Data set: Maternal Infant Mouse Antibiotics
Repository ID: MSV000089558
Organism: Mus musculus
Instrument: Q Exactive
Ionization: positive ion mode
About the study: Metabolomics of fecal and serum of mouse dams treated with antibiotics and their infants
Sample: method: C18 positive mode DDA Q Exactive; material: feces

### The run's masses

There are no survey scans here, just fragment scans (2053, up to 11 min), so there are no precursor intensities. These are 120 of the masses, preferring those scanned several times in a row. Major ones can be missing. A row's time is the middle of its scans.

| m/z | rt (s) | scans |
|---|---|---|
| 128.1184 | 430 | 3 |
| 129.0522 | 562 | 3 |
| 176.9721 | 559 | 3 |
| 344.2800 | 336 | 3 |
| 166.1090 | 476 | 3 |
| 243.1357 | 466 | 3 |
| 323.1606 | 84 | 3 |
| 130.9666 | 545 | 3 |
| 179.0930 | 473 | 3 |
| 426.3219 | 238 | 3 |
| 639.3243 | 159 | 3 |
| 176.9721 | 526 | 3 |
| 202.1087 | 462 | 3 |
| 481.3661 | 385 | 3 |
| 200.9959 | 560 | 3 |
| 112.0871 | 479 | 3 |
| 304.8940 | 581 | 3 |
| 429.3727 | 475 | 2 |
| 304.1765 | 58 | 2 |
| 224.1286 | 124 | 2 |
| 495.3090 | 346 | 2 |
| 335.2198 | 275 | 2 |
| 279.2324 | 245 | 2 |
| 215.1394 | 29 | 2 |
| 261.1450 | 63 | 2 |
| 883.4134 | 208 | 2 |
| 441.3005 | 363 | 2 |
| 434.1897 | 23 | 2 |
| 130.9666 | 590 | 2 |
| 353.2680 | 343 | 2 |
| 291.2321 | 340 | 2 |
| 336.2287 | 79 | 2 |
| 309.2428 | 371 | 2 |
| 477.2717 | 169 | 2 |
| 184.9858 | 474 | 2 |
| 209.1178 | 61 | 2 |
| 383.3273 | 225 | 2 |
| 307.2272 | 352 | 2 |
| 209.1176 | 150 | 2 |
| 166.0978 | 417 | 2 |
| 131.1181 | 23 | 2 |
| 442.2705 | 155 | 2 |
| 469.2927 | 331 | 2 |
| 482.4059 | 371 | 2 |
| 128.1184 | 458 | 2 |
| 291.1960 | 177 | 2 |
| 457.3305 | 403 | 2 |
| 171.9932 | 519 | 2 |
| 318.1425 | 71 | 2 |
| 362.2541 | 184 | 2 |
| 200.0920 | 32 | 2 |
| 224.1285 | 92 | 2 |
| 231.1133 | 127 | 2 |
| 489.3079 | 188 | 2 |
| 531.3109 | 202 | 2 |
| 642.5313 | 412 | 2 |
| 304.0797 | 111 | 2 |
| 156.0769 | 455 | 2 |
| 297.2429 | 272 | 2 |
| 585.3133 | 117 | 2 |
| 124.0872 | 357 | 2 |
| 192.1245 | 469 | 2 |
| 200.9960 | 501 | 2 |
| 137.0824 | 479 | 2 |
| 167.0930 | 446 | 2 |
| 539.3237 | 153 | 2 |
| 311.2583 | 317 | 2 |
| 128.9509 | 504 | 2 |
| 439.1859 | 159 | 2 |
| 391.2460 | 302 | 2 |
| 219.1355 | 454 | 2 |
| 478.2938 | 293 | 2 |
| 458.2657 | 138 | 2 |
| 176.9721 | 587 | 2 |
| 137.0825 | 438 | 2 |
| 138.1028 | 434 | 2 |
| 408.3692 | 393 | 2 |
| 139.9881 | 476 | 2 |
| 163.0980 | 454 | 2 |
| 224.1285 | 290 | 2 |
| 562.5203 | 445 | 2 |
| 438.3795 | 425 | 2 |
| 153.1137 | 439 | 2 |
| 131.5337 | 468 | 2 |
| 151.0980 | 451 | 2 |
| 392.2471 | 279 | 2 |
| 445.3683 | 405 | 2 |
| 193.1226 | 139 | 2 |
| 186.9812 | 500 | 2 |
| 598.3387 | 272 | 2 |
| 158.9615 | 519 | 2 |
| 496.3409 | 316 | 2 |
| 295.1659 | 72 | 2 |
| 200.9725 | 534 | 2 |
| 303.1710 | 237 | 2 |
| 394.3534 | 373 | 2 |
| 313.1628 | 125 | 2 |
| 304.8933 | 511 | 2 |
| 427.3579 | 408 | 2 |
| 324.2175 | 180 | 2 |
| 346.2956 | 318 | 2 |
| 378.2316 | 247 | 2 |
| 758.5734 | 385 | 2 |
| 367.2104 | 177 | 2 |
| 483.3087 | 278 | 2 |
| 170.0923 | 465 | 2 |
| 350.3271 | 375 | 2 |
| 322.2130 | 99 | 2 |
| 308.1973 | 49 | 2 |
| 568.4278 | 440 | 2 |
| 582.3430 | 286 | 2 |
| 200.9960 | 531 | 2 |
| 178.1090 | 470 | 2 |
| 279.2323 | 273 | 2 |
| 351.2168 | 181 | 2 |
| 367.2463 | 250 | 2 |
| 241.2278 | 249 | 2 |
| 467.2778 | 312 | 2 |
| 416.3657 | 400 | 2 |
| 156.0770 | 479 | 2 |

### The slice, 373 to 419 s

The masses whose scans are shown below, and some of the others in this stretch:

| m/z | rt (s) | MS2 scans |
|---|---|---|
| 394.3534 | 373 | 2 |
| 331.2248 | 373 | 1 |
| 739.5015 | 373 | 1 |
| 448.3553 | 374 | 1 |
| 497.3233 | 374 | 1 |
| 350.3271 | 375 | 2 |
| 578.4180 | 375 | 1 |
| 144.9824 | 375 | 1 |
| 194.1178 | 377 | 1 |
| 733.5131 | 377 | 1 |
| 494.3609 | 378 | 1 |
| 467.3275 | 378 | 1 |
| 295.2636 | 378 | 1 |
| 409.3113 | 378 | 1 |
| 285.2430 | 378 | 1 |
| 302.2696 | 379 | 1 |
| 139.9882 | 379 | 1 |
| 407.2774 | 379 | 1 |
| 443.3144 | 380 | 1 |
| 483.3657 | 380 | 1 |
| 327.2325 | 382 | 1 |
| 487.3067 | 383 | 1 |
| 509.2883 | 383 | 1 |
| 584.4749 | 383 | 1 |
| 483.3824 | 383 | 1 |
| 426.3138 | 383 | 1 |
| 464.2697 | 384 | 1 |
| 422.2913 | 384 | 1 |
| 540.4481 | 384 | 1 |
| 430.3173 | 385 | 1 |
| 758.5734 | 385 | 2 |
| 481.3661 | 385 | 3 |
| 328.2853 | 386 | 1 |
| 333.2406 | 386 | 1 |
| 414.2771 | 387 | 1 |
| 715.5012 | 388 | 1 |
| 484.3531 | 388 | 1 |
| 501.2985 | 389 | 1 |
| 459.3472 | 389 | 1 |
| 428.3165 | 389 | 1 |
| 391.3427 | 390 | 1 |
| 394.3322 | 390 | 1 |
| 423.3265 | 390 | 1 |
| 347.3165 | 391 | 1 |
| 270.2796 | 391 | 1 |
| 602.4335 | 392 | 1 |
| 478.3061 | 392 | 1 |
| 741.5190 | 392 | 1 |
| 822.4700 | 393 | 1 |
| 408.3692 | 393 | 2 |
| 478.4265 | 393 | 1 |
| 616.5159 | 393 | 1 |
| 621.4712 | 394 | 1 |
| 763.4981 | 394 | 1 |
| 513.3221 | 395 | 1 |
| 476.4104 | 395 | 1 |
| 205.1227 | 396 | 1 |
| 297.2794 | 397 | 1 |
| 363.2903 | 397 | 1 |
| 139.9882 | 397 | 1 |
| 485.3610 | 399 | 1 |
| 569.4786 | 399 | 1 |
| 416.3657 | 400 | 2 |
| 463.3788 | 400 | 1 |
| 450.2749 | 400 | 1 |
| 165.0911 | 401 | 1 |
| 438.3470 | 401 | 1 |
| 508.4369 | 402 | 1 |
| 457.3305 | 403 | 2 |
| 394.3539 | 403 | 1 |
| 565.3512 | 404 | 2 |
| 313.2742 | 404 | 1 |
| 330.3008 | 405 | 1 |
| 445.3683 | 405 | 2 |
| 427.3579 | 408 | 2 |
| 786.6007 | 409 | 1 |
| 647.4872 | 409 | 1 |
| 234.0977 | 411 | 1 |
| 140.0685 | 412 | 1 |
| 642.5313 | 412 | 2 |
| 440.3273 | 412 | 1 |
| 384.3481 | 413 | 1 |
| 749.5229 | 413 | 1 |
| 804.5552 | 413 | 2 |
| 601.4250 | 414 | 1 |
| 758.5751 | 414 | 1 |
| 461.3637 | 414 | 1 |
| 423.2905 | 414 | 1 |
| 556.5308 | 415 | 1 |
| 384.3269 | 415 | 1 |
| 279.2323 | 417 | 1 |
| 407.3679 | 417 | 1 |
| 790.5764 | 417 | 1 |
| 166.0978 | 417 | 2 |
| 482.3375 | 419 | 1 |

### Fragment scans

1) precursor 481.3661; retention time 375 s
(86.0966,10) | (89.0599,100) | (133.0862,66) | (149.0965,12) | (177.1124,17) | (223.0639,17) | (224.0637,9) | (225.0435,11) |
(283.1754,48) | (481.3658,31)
C30H50NaO3+; most likely C30H50O3 as [M+Na]+. No structure assigned. A better scan would help confirm this. (p = 0.75).
Structure candidates for C30H50O3 [M+Na]+, most likely first: 0.07 CC(=O)C(C)CCCC(C)CCCC(C)CCCC1(C)CCc2c(C)c(O)c(C)c(C)c2O1; 0.06 Cc1c(C)c2c(c(C)c1OC=O)CCC(C)(CCCC(C)CCCC(C)CCCC(C)C)O2; 0.04 CC(=O)Oc1c(C)c(C)c2c(c1C)CCC(CCCC(C)CCCC(C)CCCC(C)C)O2; 0.83 none of these
Assigned peaks: 149.0965: C10H13O+; 481.3658: C30H50NaO3+ precursor

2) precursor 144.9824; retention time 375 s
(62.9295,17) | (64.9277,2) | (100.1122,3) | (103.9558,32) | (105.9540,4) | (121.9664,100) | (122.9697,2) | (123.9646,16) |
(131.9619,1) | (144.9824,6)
Reads as inorganic or metal-containing ion. (p = 0.80)

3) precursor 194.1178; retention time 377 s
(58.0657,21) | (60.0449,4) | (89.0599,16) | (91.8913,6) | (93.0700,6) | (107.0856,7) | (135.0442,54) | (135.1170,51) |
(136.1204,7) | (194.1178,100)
Best ion formula, uncertain: C11H16NO2+. (p = 0.80).
Assigned peaks: 58.0657: C3H8N+; 60.0449: C2H6NO+; 93.0700: C7H9+; 107.0856: C8H11+; 135.0442: C8H7O2+; 135.1170: C10H15+; 194.1178: C11H16NO2+ precursor

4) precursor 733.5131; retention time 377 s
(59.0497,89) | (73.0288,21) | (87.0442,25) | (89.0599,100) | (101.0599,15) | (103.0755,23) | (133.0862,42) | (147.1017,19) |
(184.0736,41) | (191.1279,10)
By mass alone: 147.1017 C7H15O3+, 133.0862 C6H13O3+, 103.0755 C5H11O2+, 101.0599 C5H9O2+, 89.0599 C4H9O2+, 87.0442 C4H7O2+, 73.0288 C3H5O2+, 59.0497 C3H7O+. Commonly read as 133.0862 (polyethylene glycol unit), 89.0599 (polyethylene glycol unit), though other structures fit. Formula candidates: C38H74N2O9P+, score 0.27.

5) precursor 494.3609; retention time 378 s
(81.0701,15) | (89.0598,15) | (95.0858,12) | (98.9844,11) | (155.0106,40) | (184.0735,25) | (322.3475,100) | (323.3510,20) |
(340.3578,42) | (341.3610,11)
A weak lead: LPE O-20:1, C25H52NO6P, [M+H]+. (p = 0.69).
Assigned peaks: 81.0701: C6H9+; 95.0858: C7H11+; 98.9844: H4O4P+; 155.0106: C3H8O5P+; 184.0735: C5H15NO4P+; 322.3475: C22H44N+; 340.3578: C22H46NO+

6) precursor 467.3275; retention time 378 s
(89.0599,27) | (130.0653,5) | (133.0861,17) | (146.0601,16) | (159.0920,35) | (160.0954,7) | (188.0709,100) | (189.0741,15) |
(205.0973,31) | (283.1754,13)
A weak lead: FA 18:2 amide of tryptophan, C29H42N2O3, [M+H]+. (p = 0.64).
Assigned peaks: 130.0653: C9H8N+; 146.0601: C9H8NO+; 159.0920: C10H11N2+; 188.0709: C11H10NO2+; 205.0973: C11H13N2O2+

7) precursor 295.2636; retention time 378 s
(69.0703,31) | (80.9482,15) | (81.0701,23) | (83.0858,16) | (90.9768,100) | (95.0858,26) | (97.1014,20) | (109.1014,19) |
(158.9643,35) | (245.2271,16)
Ion formula C19H35O2+; adduct and structure open. (p = 1.00). Likely class: Fatty Acyls.
Assigned peaks: 69.0703: C5H9+; 81.0701: C6H9+; 83.0858: C6H11+; 95.0858: C7H11+; 97.1014: C7H13+; 109.1014: C8H13+; 245.2271: C18H29+

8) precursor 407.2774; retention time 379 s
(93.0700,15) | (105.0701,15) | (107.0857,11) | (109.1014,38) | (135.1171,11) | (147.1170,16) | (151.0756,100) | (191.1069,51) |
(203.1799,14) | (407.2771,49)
Best ion formula, uncertain: C22H40NaO5+. This ion alone may not settle the call. (p = 0.90).
Assigned peaks: 93.0700: C7H9+; 105.0701: C8H9+; 107.0857: C8H11+; 109.1014: C8H13+; 135.1171: C10H15+; 147.1170: C11H15+; 151.0756: C9H11O2+; 191.1069: C12H15O2+; 203.1799: C15H23+; 407.2771: C22H40NaO5+ precursor

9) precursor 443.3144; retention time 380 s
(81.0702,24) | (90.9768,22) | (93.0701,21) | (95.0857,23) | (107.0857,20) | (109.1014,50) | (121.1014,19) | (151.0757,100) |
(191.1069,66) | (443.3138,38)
Best ion formula, uncertain: C26H44NaO4+. This ion alone may not settle the call. (p = 0.66).
Assigned peaks: 81.0702: C6H9+; 93.0701: C7H9+; 95.0857: C7H11+; 107.0857: C8H11+; 109.1014: C8H13+; 121.1014: C9H13+; 151.0757: C9H11O2+; 191.1069: C12H15O2+; 443.3138: C26H44NaO4+ precursor

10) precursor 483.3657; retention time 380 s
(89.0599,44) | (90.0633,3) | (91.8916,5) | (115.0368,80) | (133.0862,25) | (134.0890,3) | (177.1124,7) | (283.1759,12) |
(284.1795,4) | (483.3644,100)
C26H52NaO6+; most likely C26H52O6 as [M+Na]+. No structure assigned. (p = 0.80).
Assigned peaks: 115.0368: C3H8NaO3+; 483.3644: C26H52NaO6+ precursor

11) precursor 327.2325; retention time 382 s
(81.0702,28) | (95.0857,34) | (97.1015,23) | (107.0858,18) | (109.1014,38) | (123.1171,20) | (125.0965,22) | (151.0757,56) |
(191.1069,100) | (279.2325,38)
Formula candidates: C22H31O2+, score 0.90. If C22H31O2+: assigned product ions: 191.1069 C12H15O2+, 151.0757 C9H11O2+, 125.0965 C8H13O+, 123.1171 C9H15+, 109.1014 C8H13+, 107.0858 C8H11+, 97.1015 C7H13+, 95.0857 C7H11+, 81.0702 C6H9+. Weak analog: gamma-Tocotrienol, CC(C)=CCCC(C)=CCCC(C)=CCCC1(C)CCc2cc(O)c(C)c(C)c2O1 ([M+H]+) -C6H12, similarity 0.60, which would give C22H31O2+.

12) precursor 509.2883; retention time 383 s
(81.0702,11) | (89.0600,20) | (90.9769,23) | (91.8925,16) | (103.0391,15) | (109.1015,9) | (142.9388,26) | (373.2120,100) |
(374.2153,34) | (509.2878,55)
Ion formula C29H42NaO6+; adduct and structure open. This ion alone may not settle the call.

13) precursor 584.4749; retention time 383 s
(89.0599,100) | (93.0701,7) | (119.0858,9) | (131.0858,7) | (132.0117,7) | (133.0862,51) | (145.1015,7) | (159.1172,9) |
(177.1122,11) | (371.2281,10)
C30H66NO9+; most likely C30H62O9 as [M+NH4]+. No structure assigned. A better scan would help confirm this. (p = 0.84).
Structure candidates for C30H62O9 [M+NH4]+, most likely first: 0.28 CCCCCCCCCCCCCCOCCOCCOCCOCCOCCOCCOCCOCCO; 0.72 none of these
Assigned peaks: 89.0599: C4H9O2+; 93.0701: C7H9+; 119.0858: C9H11+; 131.0858: C10H11+; 133.0862: C6H13O3+; 145.1015: C11H13+; 159.1172: C12H15+; 177.1122: C8H17O4+; 371.2281: C16H35O9+

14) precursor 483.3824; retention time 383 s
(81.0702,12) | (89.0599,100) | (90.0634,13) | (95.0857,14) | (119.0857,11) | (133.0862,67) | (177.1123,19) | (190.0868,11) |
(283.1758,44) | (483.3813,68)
Best ion formula, uncertain: C30H52NaO3+. This spectrum alone may not be enough to confirm it. (p = 0.55).
Assigned peaks: 81.0702: C6H9+; 95.0857: C7H11+; 119.0857: C9H11+; 483.3813: C30H52NaO3+ precursor

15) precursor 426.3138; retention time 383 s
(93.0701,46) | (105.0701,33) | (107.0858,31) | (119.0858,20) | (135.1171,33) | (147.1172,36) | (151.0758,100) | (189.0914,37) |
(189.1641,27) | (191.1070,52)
By mass alone: 151.0758 C9H11O2+, 147.1172 C11H15+, 135.1171 C10H15+, 119.0858 C9H11+, 107.0858 C8H11+, 105.0701 C8H9+, 93.0701 C7H9+. Formula candidates: C24H45NO3P+, score 0.45.

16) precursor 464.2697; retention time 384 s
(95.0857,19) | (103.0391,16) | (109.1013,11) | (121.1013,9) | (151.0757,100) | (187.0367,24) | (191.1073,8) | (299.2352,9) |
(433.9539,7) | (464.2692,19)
By mass alone: 151.0757 C9H11O2+, 121.1013 C9H13+, 109.1013 C8H13+, 103.0391 C4H7O3+, 95.0857 C7H11+.

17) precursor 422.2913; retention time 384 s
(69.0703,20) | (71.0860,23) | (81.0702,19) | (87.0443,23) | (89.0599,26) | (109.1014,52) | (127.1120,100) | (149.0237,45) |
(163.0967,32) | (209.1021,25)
C24H40NO5+; most likely C24H36O5 as [M+NH4]+. No structure assigned. A better scan would help confirm this. (p = 0.70).
Assigned peaks: 69.0703: C5H9+; 71.0860: C5H11+; 81.0702: C6H9+; 87.0443: C4H7O2+; 109.1014: C8H13+; 127.1120: C8H15O+; 149.0237: C8H5O3+; 163.0967: C7H15O4+

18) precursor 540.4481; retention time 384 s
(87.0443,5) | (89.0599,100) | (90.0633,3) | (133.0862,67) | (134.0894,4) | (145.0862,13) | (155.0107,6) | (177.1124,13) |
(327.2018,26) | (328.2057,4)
[M+NH4]+ of C28H58O8; a weak lead is CCCCCCCCCCCCCCOCCOCCOCCOCCOCCOCCOCCO or something close to it. (p = 0.59).
Assigned peaks: 87.0443: C4H7O2+; 145.0862: C7H13O3+; 327.2018: C14H31O8+

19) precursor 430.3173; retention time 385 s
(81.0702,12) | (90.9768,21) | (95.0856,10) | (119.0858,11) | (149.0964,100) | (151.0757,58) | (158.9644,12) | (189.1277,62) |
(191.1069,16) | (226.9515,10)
Best ion formula, uncertain: C23H44NO6+. A better scan would help confirm this. (p = 0.87).
Assigned peaks: 81.0702: C6H9+; 95.0856: C7H11+; 119.0858: C9H11+; 149.0964: C10H13O+; 151.0757: C9H11O2+; 189.1277: C13H17O+; 191.1069: C12H15O2+

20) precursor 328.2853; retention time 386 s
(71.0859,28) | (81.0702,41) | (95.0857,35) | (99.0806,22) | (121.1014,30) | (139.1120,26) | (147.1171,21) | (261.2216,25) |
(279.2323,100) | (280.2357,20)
C19H38NO3+; most likely C19H34O3 as [M+NH4]+. No structure assigned. (p = 0.90).
Assigned peaks: 71.0859: C5H11+; 81.0702: C6H9+; 95.0857: C7H11+; 99.0806: C6H11O+; 121.1014: C9H13+; 139.1120: C9H15O+; 147.1171: C11H15+; 261.2216: C18H29O+; 279.2323: C18H31O2+

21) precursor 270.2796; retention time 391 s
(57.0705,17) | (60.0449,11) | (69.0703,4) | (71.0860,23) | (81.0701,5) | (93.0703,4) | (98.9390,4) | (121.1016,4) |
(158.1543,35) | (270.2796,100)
C17H36NO+; most likely C17H35NO as [M+H]+. No structure assigned. (p = 0.93).
Structure candidates for C17H35NO [M+H]+, most likely first: 0.28 N,N-bis(2-ethylhexyl)formamide, CCCCC(CC)CN(C=O)CC(CC)CCCC; 0.06 N,N-dioctylformamide, CCCCCCCCN(C=O)CCCCCCCC; 0.04 N-octylnonanamide, CCCCCCCCNC(=O)CCCCCCCC; 0.62 none of these
Assigned peaks: 57.0705: C4H9+; 60.0449: C2H6NO+; 69.0703: C5H9+; 71.0860: C5H11+; 81.0701: C6H9+; 93.0703: C7H9+; 121.1016: C9H13+; 158.1543: C9H20NO+; 270.2796: C17H36NO+ precursor

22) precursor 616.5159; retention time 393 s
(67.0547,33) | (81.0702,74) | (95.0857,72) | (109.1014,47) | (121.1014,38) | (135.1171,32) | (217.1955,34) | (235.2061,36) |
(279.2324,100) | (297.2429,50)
Ion formula C35H70NO7+; adduct and structure open. (p = 1.00).
Assigned peaks: 67.0547: C5H7+; 81.0702: C6H9+; 95.0857: C7H11+; 109.1014: C8H13+; 121.1014: C9H13+; 135.1171: C10H15+; 217.1955: C16H25+; 235.2061: C16H27O+; 279.2324: C18H31O2+; 297.2429: C18H33O3+

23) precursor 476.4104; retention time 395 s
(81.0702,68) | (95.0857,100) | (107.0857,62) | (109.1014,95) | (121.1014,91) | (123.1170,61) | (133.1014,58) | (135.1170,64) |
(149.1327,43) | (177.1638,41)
C30H54NO3+; most likely C30H50O3 as [M+NH4]+. No structure assigned. (p = 0.94). Likely class: Prenol lipids.
Assigned peaks: 81.0702: C6H9+; 95.0857: C7H11+; 107.0857: C8H11+; 109.1014: C8H13+; 121.1014: C9H13+; 123.1170: C9H15+; 133.1014: C10H13+; 135.1170: C10H15+; 149.1327: C11H17+; 177.1638: C13H21+

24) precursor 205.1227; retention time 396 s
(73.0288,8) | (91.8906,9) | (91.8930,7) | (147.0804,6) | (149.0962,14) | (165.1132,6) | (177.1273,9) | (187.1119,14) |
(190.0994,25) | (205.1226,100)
Ion formula C13H17O2+; adduct and structure open. (p = 0.99).
Structure candidates for C13H16O2 [M+H]+, most likely first: 0.13 5-methyltricyclo[7.2.1.01,6]dodec-5-ene-4,10-dione, CC1=C2CCC3CC2(CCC1=O)CC3=O; 0.05 6-methyl-3-propyl-4a,8a-dihydrochromen-4-one, CCCC1=COC2C=CC(C)=CC2C1=O; 0.04 5-methyltricyclo[6.2.2.01,6]dodec-5-ene-4,9-dione, CC1=C2CC3CCC2(CCC1=O)CC3=O; 0.78 none of these
Assigned peaks: 73.0288: C3H5O2+; 147.0804: C10H11O+; 149.0962: C10H13O+; 177.1273: C12H17O+; 187.1119: C13H15O+; 190.0994: C12H14O2+•; 205.1226: C13H17O2+ precursor

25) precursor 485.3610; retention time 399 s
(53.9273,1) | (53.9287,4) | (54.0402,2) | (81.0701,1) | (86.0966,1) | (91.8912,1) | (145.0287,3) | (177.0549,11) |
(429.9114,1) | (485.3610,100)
[M+Na]+ of C29H50O4; a weak lead is Cc1c(C)c2c(c(C)c1O)CCC(C)(CCCC(C)CCCC(C)(O)CCCC(C)(C)O)O2 or something close to it. This ion alone may not settle the call. (p = 0.52).
Assigned peaks: 81.0701: C6H9+; 145.0287: C9H5O2+; 177.0549: C10H9O3+; 485.3610: C29H50NaO4+ precursor

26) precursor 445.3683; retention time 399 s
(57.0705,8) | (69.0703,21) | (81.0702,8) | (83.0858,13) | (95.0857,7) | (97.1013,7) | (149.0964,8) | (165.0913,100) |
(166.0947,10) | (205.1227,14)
Ion formula C29H49O3+; adduct and structure open. (p = 1.00). Likely class: Prenol lipids.
Assigned peaks: 57.0705: C4H9+; 69.0703: C5H9+; 81.0702: C6H9+; 83.0858: C6H11+; 95.0857: C7H11+; 97.1013: C7H13+; 149.0964: C10H13O+; 165.0913: C10H13O2+; 205.1227: C13H17O2+

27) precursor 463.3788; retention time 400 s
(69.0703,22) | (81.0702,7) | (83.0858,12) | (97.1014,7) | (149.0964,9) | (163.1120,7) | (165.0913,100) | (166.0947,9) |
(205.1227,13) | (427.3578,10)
Elutes with scan 25, and together they fit one molecule, C29H50O4, as [M+Na]+ there and [M+H]+ here. So this ion is probably C29H51O4+.
Assigned peaks: 69.0703: C5H9+; 81.0702: C6H9+; 83.0858: C6H11+; 97.1014: C7H13+; 149.0964: C10H13O+; 163.1120: C11H15O+; 165.0913: C10H13O2+; 205.1227: C13H17O2+; 427.3578: C29H47O2+

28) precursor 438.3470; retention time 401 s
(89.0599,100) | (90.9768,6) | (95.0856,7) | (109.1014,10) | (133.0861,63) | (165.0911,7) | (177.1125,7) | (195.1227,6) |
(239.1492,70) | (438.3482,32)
By mass alone: 133.0861 C6H13O3+, 109.1014 C8H13+, 95.0856 C7H11+, 89.0599 C4H9O2+. Commonly read as 133.0861 (polyethylene glycol unit), 89.0599 (polyethylene glycol unit), though other structures fit.

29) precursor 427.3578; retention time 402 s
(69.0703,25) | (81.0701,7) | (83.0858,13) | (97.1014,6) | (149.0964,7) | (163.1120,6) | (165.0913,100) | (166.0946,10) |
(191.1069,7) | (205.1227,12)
Ion formula C29H47O2+; adduct and structure open. (p = 0.99).
Assigned peaks: 69.0703: C5H9+; 81.0701: C6H9+; 83.0858: C6H11+; 97.1014: C7H13+; 149.0964: C10H13O+; 163.1120: C11H15O+; 165.0913: C10H13O2+; 191.1069: C12H15O2+; 205.1227: C13H17O2+

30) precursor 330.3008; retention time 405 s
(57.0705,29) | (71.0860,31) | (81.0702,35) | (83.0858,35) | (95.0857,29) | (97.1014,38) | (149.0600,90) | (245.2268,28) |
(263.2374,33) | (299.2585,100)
Ion formula C19H40NO3+; adduct and structure open. (p = 1.00).
Assigned peaks: 57.0705: C4H9+; 71.0860: C5H11+; 81.0702: C6H9+; 83.0858: C6H11+; 95.0857: C7H11+; 97.1014: C7H13+; 245.2268: C18H29+; 263.2374: C18H31O+; 299.2585: C18H35O3+

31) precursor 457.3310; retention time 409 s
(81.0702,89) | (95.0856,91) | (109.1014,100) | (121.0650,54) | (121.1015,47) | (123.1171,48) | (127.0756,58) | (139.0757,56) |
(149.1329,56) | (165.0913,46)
Ion formula C29H45O4+; adduct and structure open. (p = 0.99).
Assigned peaks: 81.0702: C6H9+; 95.0856: C7H11+; 109.1014: C8H13+; 121.0650: C8H9O+; 121.1015: C9H13+; 123.1171: C9H15+; 127.0756: C7H11O2+; 139.0757: C8H11O2+; 149.1329: C11H17+; 165.0913: C10H13O2+

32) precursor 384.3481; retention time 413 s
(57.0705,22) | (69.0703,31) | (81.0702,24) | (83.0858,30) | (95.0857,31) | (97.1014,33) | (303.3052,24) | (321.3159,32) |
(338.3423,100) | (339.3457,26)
C23H46NO3+; most likely C23H45NO3 as [M+H]+. No structure assigned. (p = 0.98).
Assigned peaks: 57.0705: C4H9+; 69.0703: C5H9+; 81.0702: C6H9+; 83.0858: C6H11+; 95.0857: C7H11+; 97.1014: C7H13+; 303.3052: C22H39+; 321.3159: C22H41O+; 338.3423: C22H44NO+

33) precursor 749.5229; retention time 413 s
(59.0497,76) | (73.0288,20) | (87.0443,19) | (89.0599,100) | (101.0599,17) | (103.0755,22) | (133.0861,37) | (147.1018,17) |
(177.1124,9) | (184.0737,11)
By mass alone: 147.1018 C7H15O3+, 133.0861 C6H13O3+, 103.0755 C5H11O2+, 101.0599 C5H9O2+, 89.0599 C4H9O2+, 87.0443 C4H7O2+, 73.0288 C3H5O2+, 59.0497 C3H7O+. Commonly read as 133.0861 (polyethylene glycol unit), 89.0599 (polyethylene glycol unit), though other structures fit. Formula candidates: C43H73O10+, score 0.17.

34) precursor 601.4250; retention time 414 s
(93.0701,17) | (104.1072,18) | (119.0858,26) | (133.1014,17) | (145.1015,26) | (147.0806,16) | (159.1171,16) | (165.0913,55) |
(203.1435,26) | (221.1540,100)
Ion formula C40H57O4+; adduct and structure open. (p = 1.00).
Assigned peaks: 93.0701: C7H9+; 119.0858: C9H11+; 133.1014: C10H13+; 145.1015: C11H13+; 147.0806: C10H11O+; 159.1171: C12H15+; 165.0913: C10H13O2+; 203.1435: C14H19O+; 221.1540: C14H21O2+

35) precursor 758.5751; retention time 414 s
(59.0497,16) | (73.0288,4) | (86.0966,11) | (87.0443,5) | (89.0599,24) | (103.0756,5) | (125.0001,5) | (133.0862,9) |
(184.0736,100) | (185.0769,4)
By mass alone: 133.0862 C6H13O3+, 89.0599 C4H9O2+, 86.0966 C5H12N+, 59.0497 C3H7O+. Commonly read as 89.0599 (polyethylene glycol unit), though other structures fit.

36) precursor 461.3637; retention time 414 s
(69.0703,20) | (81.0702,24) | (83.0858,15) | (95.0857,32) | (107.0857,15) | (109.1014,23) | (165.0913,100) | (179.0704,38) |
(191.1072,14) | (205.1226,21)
Ion formula C29H49O4+; adduct and structure open. (p = 0.98). Likely class: Prenol lipids.
Assigned peaks: 69.0703: C5H9+; 81.0702: C6H9+; 83.0858: C6H11+; 95.0857: C7H11+; 107.0857: C8H11+; 109.1014: C8H13+; 165.0913: C10H13O2+; 179.0704: C10H11O3+; 191.1072: C12H15O2+; 205.1226: C13H17O2+

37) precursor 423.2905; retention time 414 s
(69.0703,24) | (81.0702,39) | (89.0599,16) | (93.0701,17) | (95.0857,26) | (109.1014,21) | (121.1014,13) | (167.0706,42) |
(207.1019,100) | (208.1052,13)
Best ion formula, uncertain: C28H39O3+. (p = 0.54).
Assigned peaks: 69.0703: C5H9+; 81.0702: C6H9+; 93.0701: C7H9+; 95.0857: C7H11+; 109.1014: C8H13+; 121.1014: C9H13+; 167.0706: C9H11O3+; 207.1019: C12H15O3+

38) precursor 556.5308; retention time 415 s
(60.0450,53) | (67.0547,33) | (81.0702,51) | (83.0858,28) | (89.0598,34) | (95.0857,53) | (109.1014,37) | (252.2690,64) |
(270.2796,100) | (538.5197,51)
C34H70NO4+; most likely C34H69NO4 as [M+H]+. No structure assigned. (p = 0.96).
Assigned peaks: 60.0450: C2H6NO+; 67.0547: C5H7+; 81.0702: C6H9+; 83.0858: C6H11+; 95.0857: C7H11+; 109.1014: C8H13+; 252.2690: C17H34N+; 270.2796: C17H36NO+; 538.5197: C34H68NO3+

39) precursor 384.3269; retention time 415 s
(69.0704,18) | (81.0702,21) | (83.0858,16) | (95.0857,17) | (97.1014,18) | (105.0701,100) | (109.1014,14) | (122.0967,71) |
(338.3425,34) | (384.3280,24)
A weak lead: FA 18:2 amide of phenethylamine, C26H41NO, [M+H]+. (p = 0.56).
Assigned peaks: 69.0704: C5H9+; 81.0702: C6H9+; 83.0858: C6H11+; 95.0857: C7H11+; 97.1014: C7H13+; 105.0701: C8H9+; 109.1014: C8H13+; 122.0967: C8H12N+; 384.3280: C26H42NO+ precursor

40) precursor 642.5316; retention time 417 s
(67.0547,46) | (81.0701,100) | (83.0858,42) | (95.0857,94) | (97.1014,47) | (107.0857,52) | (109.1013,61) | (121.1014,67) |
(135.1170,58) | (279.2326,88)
Best ion formula, uncertain: C37H72NO7+. (p = 0.52).
Assigned peaks: 67.0547: C5H7+; 81.0701: C6H9+; 83.0858: C6H11+; 95.0857: C7H11+; 97.1014: C7H13+; 107.0857: C8H11+; 109.1013: C8H13+; 121.1014: C9H13+; 135.1170: C10H15+; 279.2326: C18H31O2+

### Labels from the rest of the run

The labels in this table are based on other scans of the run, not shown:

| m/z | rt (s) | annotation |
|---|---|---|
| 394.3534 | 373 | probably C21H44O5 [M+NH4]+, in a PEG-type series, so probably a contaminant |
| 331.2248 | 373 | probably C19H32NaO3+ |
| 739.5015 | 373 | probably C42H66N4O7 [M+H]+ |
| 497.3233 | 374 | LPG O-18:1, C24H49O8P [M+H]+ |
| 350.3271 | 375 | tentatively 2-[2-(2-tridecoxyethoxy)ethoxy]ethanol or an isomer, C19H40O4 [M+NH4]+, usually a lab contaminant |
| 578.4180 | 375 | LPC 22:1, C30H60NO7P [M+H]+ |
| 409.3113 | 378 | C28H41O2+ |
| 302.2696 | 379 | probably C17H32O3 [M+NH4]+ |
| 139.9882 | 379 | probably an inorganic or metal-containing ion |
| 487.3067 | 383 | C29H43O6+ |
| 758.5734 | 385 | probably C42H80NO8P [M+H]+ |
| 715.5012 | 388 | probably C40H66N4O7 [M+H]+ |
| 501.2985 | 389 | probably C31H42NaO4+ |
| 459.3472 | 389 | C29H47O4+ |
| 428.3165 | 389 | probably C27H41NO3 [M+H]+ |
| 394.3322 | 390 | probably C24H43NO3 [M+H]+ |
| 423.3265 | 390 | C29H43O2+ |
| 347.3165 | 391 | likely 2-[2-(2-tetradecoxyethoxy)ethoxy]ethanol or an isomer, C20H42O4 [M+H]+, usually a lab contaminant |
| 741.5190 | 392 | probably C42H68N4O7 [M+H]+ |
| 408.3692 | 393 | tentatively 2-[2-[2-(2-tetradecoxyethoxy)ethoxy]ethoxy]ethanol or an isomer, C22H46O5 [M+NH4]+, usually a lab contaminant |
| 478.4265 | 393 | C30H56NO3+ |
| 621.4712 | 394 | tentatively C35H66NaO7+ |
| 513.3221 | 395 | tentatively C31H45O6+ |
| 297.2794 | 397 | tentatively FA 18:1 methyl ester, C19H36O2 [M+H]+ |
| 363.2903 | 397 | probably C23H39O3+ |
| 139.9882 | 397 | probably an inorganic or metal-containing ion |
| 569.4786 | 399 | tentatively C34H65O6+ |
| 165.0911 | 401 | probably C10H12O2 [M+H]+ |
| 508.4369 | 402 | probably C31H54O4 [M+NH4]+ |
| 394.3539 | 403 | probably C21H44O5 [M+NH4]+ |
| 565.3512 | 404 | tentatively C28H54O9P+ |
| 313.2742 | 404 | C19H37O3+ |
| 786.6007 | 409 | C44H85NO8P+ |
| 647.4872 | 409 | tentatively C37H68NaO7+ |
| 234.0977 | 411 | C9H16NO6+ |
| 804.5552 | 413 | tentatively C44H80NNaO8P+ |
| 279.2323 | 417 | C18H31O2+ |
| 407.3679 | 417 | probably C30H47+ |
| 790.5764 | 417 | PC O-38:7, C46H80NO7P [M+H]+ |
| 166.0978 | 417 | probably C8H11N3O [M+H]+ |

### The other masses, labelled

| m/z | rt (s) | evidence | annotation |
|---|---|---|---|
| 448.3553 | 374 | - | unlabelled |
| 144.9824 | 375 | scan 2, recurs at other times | probably an inorganic or metal-containing ion (perhaps background, or a peak's tail) |
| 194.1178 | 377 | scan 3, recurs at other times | tentatively C11H16NO2+ (perhaps background, or a peak's tail) |
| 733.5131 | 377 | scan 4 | unlabelled |
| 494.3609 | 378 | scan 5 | tentatively LPE O-20:1, C25H52NO6P [M+H]+ |
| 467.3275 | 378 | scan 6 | tentatively FA 18:2 amide of tryptophan, C29H42N2O3 [M+H]+ |
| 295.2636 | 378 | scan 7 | C19H35O2+ |
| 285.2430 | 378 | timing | probably [M+H]+ of the molecule that gives 302.2696 (C17H32O3) |
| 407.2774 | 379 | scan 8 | tentatively C22H40NaO5+ |
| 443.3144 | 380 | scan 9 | tentatively C26H44NaO4+ |
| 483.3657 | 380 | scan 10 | probably C26H52O6 [M+Na]+ |
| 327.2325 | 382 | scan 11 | unlabelled |
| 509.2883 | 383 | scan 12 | probably C29H42NaO6+ |
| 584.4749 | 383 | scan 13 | probably C30H62O9 [M+NH4]+, in a PEG-type series, so probably a contaminant |
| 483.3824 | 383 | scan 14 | tentatively C30H52NaO3+ |
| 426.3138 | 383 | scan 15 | unlabelled |
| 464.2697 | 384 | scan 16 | unlabelled |
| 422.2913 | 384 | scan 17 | probably C24H36O5 [M+NH4]+ |
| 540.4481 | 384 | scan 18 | tentatively CCCCCCCCCCCCCCOCCOCCOCCOCCOCCOCCOCCO or an isomer, C28H58O8 [M+NH4]+, usually a lab contaminant |
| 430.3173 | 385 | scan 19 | tentatively C23H44NO6+ |
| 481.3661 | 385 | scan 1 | probably C30H50O3 [M+Na]+ |
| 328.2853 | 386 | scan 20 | probably C19H34O3 [M+NH4]+ |
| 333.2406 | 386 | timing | probably [M+Na]+ of the molecule that gives 328.2853 (C19H34O3) |
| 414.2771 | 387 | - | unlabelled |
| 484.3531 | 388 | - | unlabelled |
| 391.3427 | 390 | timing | probably [M+H]+ of the molecule that gives 408.3692 (C22H46O5), usually a lab contaminant |
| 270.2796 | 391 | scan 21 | probably C17H35NO [M+H]+ |
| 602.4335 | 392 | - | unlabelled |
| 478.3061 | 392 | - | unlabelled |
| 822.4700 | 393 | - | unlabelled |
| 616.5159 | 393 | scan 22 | C35H70NO7+ |
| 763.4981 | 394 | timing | probably [M+Na]+ of the molecule that gives 741.5190 (C42H68N4O7) |
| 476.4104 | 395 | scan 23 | probably C30H50O3 [M+NH4]+ |
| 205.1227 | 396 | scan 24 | C13H17O2+ |
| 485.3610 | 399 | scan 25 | tentatively Cc1c(C)c2c(c(C)c1O)CCC(C)(CCCC(C)CCCC(C)(O)CCCC(C)(C)O)O2 or an isomer, C29H50O4 [M+Na]+ |
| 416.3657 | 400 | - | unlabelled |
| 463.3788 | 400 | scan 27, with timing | probably [M+H]+ of the molecule that gives 485.3610 (C29H50O4) |
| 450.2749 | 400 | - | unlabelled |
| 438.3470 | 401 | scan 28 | unlabelled |
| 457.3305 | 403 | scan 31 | C29H45O4+ |
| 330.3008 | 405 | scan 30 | C19H40NO3+ |
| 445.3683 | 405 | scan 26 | C29H49O3+ |
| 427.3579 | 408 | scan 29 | C29H47O2+ |
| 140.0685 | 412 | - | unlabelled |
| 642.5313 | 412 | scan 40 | tentatively C37H72NO7+ |
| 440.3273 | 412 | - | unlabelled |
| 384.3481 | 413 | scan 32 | probably C23H45NO3 [M+H]+ |
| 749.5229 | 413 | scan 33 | unlabelled |
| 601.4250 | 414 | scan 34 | C40H57O4+ |
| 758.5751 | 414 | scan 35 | unlabelled |
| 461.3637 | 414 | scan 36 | C29H49O4+ |
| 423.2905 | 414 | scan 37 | tentatively C28H39O3+ |
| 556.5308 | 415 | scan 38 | probably C34H69NO4 [M+H]+ |
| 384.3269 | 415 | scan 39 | tentatively FA 18:2 amide of phenethylamine, C26H41NO [M+H]+ |
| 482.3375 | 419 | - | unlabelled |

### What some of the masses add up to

- At 379 s, 2 masses probably come from one molecule, C17H32O3: 302.2696 [M+NH4]+ and 285.2430 [M+H]+.
- At 386 s, 2 masses probably come from one molecule, C19H34O3: 328.2853 [M+NH4]+ and 333.2406 [M+Na]+.
- At 392 s, 2 masses probably come from one molecule, C42H68N4O7: 741.5190 [M+H]+ and 763.4981 [M+Na]+.
- At 393 s, 2 masses probably come from one molecule, tentatively 2-[2-[2-(2-tetradecoxyethoxy)ethoxy]ethoxy]ethanol or an isomer (C22H46O5), usually a lab contaminant: 408.3692 [M+NH4]+ and 391.3427 [M+H]+.
- At 399 s, 2 masses probably come from one molecule, tentatively Cc1c(C)c2c(c(C)c1O)CCC(C)(CCCC(C)CCCC(C)(O)CCCC(C)(C)O)O2 or an isomer (C29H50O4): 485.3610 [M+Na]+ and 463.3788 [M+H]+.